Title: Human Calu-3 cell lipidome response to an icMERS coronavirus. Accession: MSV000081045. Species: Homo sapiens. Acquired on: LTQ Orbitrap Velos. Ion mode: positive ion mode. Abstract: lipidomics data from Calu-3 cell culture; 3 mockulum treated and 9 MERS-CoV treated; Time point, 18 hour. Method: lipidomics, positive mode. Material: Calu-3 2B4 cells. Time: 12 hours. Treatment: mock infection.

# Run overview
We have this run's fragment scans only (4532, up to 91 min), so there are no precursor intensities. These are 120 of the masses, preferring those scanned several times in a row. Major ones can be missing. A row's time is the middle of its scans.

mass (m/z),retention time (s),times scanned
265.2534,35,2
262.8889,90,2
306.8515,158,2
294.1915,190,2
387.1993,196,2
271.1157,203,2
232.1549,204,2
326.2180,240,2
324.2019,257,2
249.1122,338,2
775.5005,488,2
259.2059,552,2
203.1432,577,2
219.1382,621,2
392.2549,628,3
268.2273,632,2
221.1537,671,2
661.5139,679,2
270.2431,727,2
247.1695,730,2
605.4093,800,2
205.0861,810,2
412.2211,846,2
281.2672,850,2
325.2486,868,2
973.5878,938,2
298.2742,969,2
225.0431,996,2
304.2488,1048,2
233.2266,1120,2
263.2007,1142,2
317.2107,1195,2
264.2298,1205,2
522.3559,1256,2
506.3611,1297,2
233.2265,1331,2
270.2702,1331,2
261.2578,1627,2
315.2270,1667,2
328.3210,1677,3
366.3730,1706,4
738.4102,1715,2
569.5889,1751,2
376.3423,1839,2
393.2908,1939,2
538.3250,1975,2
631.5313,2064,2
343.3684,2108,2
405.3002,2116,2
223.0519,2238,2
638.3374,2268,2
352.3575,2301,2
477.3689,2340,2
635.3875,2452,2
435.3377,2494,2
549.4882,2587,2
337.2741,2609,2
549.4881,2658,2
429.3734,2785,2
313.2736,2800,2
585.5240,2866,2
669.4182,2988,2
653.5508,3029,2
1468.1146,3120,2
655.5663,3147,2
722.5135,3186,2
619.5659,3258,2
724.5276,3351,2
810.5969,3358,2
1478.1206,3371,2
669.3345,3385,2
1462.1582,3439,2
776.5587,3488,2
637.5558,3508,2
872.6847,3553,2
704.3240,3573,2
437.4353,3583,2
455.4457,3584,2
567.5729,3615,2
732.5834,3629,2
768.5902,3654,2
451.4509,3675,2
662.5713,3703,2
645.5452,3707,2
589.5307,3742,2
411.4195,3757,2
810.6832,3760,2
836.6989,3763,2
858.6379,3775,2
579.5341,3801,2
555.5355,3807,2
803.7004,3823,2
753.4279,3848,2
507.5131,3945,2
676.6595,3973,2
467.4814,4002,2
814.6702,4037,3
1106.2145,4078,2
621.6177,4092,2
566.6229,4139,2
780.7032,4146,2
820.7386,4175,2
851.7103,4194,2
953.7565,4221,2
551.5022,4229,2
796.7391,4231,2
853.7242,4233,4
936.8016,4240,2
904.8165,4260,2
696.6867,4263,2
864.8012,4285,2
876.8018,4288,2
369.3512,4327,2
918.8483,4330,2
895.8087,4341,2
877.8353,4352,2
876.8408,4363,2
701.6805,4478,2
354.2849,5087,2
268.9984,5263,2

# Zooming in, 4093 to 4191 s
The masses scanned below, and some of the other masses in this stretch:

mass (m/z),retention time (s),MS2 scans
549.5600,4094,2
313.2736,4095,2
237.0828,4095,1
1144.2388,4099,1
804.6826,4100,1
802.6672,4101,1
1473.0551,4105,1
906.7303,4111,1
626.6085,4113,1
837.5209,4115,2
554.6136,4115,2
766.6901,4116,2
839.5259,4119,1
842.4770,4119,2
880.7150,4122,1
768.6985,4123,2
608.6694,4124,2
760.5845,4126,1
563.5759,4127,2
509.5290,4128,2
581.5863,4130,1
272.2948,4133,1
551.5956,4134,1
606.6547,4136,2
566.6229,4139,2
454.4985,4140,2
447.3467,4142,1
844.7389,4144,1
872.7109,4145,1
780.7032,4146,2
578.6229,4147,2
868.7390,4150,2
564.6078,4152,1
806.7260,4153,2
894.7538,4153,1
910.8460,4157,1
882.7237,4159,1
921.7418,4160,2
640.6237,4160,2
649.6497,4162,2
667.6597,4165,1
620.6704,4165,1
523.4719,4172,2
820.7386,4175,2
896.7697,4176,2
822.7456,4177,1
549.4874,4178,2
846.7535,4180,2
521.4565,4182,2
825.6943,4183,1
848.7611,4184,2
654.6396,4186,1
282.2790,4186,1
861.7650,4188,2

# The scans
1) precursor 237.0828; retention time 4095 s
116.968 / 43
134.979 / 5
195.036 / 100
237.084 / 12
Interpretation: Reads as inorganic or metal-containing ion. Estimated probability 0.93.

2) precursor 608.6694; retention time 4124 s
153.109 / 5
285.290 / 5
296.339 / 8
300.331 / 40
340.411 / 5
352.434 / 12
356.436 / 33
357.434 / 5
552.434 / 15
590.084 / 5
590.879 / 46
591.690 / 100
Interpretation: Tentative composition C41H86NO+. This scan alone may not settle the call.

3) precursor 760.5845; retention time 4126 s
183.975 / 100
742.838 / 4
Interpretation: Composition C42H83NO8P+; not identified further. This scan alone may not settle the call. Some main peaks are unassigned, so the spectrum may be mixed.

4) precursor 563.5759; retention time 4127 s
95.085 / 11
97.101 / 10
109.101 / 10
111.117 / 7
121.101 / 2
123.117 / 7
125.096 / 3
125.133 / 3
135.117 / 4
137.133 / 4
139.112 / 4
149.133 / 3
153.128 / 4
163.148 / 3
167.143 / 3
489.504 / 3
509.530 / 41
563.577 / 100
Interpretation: Tentative composition C38H75O2+. This scan alone may not settle the call. Estimated probability 0.78.
Peak assignments: 563.577 C38H75O2+ (precursor); 509.530 C34H69O2+ (C4H6 lost); 489.504 C34H65O+ (C4H10O lost); 167.143 C11H19O+; 163.148 C12H19+; 153.128 C10H17O+; 149.133 C11H17+; 139.112 C9H15O+; 137.133 C10H17+; 135.117 C10H15+; 125.133 C9H17+; 125.096 C8H13O+; 123.117 C9H15+; 121.101 C9H13+; 111.117 C8H15+; 109.101 C8H13+; 97.101 C7H13+; 95.085 C7H11+

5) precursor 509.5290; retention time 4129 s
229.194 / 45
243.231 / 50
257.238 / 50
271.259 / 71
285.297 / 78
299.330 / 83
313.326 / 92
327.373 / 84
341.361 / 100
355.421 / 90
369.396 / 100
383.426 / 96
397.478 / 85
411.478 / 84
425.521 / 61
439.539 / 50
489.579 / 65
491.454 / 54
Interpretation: Tentative composition C34H69O2+. Some main peaks are unassigned, so the spectrum may be mixed.

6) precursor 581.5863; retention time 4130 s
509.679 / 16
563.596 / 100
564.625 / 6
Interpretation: Reads as inorganic or metal-containing ion. Estimated probability 0.65.

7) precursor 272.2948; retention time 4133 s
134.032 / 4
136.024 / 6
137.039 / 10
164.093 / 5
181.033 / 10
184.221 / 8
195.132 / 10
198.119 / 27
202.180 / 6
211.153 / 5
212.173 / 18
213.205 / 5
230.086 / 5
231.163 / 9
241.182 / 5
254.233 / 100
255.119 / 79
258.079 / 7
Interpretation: Composition C17H38NO+; not identified further. This scan alone may not settle the call. Some main peaks are unassigned, so the spectrum may be mixed.

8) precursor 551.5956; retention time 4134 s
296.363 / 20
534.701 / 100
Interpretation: Tentative composition C37H76NO+. The selected precursor is its M+1 isotope peak.

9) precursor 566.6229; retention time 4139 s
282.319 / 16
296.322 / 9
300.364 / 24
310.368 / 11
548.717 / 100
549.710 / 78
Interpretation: Composition C38H80NO+; not identified further. This scan alone may not settle the call.

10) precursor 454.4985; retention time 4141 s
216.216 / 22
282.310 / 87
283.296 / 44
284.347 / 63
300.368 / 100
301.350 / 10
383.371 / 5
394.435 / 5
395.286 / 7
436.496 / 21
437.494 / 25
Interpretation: Composition C30H64NO+; not identified further. This scan alone may not settle the call. Some main peaks are unassigned, so the spectrum may be mixed.

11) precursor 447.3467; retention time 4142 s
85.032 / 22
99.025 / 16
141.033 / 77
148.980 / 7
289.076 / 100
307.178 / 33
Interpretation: Composition C28H47O4+; not identified further. This scan alone may not settle the call. Some main peaks are unassigned, so the spectrum may be mixed.

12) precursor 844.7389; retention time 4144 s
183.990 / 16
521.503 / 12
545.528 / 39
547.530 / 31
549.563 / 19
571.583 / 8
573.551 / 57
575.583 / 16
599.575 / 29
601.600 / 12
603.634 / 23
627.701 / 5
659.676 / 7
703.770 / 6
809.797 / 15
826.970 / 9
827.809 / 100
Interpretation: Tentative composition C53H98NO6+.

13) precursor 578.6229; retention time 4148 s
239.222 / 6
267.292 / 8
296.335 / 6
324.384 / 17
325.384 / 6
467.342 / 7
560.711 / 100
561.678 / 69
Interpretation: Composition C39H80NO+; not identified further. This scan alone may not settle the call.

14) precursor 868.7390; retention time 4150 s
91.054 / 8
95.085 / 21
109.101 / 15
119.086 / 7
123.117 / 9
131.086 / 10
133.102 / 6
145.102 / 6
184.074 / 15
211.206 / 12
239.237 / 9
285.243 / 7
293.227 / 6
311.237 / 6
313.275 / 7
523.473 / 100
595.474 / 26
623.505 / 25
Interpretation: triacylglycerol; TG 52:6; C55H94O6; [M+NH4]+.
Peak assignments: 623.505 C41H67O4+; 595.474 C39H63O4+; 523.473 C33H63O4+; 313.275 C19H37O3+; 311.237 C22H31O+; 293.227 C22H29+; 285.243 C17H33O3+; 239.237 C16H31O+; 211.206 C14H27O+; 145.102 C11H13+; 133.102 C10H13+; 131.086 C10H11+; 123.117 C9H15+; 119.086 C9H11+; 109.101 C8H13+; 95.085 C7H11+; 91.054 C7H7+

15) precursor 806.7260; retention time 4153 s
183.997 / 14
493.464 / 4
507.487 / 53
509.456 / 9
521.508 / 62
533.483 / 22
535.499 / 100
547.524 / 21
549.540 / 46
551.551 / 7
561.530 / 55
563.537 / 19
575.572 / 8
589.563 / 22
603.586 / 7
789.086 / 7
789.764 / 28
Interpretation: Composition C50H96NO6+; not identified further. This scan alone may not settle the call.

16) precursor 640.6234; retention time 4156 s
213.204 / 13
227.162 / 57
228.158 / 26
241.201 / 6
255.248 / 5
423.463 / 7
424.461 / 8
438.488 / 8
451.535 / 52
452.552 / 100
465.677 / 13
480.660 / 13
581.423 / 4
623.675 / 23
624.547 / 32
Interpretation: Tentative composition C40H82NO4+. This scan alone may not settle the call.

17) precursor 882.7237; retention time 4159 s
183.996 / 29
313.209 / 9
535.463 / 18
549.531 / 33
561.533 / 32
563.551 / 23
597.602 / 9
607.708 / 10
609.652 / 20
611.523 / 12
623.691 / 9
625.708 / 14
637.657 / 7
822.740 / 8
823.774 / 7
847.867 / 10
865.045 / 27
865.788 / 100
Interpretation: Tentative composition C52H99NO7P+. The selected precursor is its M+2 isotope peak.

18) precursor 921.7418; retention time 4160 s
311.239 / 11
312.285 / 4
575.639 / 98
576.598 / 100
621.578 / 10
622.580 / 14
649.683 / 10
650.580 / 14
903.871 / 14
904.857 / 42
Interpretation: Tentative composition C54H102N2O7P+. Another ion of the same compound would help confirm this. Estimated probability 0.64.
Peak assignments: 311.239 C22H31O+

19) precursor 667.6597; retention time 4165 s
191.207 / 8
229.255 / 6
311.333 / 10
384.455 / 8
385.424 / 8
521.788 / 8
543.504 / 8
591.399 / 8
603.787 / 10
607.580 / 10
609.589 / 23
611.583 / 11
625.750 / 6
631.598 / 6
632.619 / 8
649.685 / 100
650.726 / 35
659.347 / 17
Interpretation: Reads as inorganic or metal-containing ion. Estimated probability 0.65.

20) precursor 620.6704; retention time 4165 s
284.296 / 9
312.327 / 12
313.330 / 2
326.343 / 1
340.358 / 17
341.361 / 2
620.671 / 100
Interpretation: Tentative composition C42H86NO+. Estimated probability 0.67.
Peak assignments: 620.671 C42H86NO+ (precursor); 340.358 C22H46NO+; 326.343 C21H44NO+; 312.327 C20H42NO+; 284.296 C18H38NO+

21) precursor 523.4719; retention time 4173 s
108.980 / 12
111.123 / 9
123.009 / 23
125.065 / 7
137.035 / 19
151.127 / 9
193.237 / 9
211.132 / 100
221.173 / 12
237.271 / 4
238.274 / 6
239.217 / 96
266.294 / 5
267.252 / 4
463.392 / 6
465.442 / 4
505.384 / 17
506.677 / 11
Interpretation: Composition C33H63O4+; not identified further. This scan alone may not settle the call.

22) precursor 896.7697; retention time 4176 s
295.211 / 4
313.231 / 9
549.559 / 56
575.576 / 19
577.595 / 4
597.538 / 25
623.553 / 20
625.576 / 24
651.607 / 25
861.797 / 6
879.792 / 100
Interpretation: Tentative composition C57H102NO6+.

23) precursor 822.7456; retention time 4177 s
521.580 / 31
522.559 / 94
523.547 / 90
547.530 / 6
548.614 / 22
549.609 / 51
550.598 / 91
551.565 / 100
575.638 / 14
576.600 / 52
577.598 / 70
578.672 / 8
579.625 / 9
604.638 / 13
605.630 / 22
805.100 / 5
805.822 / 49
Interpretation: Tentative composition C51H98NO6+. The selected precursor is its M+2 isotope peak.

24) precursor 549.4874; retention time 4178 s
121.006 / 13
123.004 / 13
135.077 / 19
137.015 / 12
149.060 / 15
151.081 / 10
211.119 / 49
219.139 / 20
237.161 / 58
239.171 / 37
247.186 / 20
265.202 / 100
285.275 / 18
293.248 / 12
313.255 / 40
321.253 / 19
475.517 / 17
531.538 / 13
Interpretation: Composition C35H65O4+; not identified further. This scan alone may not settle the call.

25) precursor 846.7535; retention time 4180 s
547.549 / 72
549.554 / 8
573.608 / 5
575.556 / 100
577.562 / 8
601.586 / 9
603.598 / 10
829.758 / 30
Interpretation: Composition C53H100NO6+; not identified further. This scan alone may not settle the call.

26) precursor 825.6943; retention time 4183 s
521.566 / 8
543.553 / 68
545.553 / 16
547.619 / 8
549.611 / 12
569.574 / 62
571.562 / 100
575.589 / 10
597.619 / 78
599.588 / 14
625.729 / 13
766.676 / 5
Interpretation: Tentative composition C51H94NaO6+. This scan alone may not settle the call.

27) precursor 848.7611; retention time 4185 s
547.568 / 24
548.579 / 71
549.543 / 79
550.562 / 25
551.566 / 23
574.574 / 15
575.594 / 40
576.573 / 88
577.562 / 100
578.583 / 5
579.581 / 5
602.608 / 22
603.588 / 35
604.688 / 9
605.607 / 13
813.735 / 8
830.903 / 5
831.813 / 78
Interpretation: Tentative composition C53H100NO6+. The selected precursor is its M+2 isotope peak.

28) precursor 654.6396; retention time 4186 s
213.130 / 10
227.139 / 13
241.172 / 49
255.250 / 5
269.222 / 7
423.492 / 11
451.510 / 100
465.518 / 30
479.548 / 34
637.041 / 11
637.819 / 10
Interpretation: Tentative composition C41H84NO4+. Some main peaks are unassigned, so the spectrum may be mixed.

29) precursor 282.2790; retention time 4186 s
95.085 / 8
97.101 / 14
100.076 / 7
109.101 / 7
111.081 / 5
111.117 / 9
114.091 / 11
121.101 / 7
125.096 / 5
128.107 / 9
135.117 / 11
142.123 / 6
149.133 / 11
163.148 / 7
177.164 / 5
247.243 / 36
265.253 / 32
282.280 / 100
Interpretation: A weak lead: FA 18:1 amide, C18H35NO, [M+H]+. Estimated probability 0.61.
Peak assignments: 282.280 C18H36NO+ (precursor); 265.253 C18H33O+ (NH3 lost); 247.243 C18H31+ (H2O + NH3 lost); 149.133 C11H17+; 142.123 C8H16NO+; 135.117 C10H15+; 128.107 C7H14NO+; 125.096 C8H13O+; 121.101 C9H13+; 114.091 C6H12NO+; 111.117 C8H15+; 111.081 C7H11O+; 109.101 C8H13+; 100.076 C5H10NO+; 97.101 C7H13+; 95.085 C7H11+

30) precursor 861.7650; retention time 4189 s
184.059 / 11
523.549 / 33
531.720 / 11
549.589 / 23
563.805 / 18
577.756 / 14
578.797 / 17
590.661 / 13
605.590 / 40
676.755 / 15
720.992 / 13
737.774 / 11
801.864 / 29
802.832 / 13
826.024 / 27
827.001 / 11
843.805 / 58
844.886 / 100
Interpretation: Tentative composition C53H101N2O6+. Another ion of the same compound would help confirm this.

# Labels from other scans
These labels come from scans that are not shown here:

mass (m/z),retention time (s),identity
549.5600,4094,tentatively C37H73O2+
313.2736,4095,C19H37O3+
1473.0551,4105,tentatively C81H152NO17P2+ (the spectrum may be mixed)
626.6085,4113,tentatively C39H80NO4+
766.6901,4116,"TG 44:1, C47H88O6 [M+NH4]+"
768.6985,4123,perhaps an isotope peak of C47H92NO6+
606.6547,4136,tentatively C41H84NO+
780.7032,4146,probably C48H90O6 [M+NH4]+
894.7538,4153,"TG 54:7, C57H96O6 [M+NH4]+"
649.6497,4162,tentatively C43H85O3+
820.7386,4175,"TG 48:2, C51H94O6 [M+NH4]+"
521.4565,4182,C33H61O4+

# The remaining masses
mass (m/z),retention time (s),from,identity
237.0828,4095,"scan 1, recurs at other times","probably an inorganic or metal-containing ion (perhaps background, or a peak's tail)"
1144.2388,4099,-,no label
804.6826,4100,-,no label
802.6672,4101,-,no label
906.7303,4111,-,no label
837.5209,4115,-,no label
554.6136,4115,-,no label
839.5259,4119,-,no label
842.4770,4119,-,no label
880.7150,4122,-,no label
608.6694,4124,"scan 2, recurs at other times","tentatively C41H86NO+ (perhaps background, or a peak's tail)"
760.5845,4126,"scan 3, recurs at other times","probably C42H83NO8P+ (the spectrum may be mixed) (perhaps background, or a peak's tail)"
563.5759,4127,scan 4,tentatively C38H75O2+
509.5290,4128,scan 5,tentatively C34H69O2+ (the spectrum may be mixed)
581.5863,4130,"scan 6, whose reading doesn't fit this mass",no label
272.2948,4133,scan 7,probably C17H38NO+ (the spectrum may be mixed)
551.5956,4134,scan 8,perhaps an isotope peak of C37H76NO+
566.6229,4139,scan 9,probably C38H80NO+
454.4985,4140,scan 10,probably C30H64NO+ (the spectrum may be mixed)
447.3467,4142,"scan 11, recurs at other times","probably C28H47O4+ (the spectrum may be mixed) (perhaps background, or a peak's tail)"
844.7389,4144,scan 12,tentatively C53H98NO6+
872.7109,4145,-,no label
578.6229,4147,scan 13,probably C39H80NO+
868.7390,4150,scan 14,"TG 52:6, C55H94O6 [M+NH4]+"
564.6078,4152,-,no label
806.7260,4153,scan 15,probably C50H96NO6+
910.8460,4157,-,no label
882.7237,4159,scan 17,perhaps an isotope peak of C52H99NO7P+
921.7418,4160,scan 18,tentatively C54H102N2O7P+
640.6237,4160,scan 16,tentatively C40H82NO4+
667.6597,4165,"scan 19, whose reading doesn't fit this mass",no label
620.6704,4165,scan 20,tentatively C42H86NO+
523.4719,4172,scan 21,probably C33H63O4+
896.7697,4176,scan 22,tentatively C57H102NO6+
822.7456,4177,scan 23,perhaps an isotope peak of C51H98NO6+
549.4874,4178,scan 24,probably C35H65O4+
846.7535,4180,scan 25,probably C53H100NO6+
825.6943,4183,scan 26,tentatively C51H94NaO6+
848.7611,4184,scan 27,perhaps an isotope peak of C53H100NO6+
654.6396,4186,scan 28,tentatively C41H84NO4+ (the spectrum may be mixed)
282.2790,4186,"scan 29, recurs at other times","tentatively FA 18:1 amide, C18H35NO [M+H]+, usually a lab contaminant (perhaps background, or a peak's tail)"
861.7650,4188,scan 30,tentatively C53H101N2O6+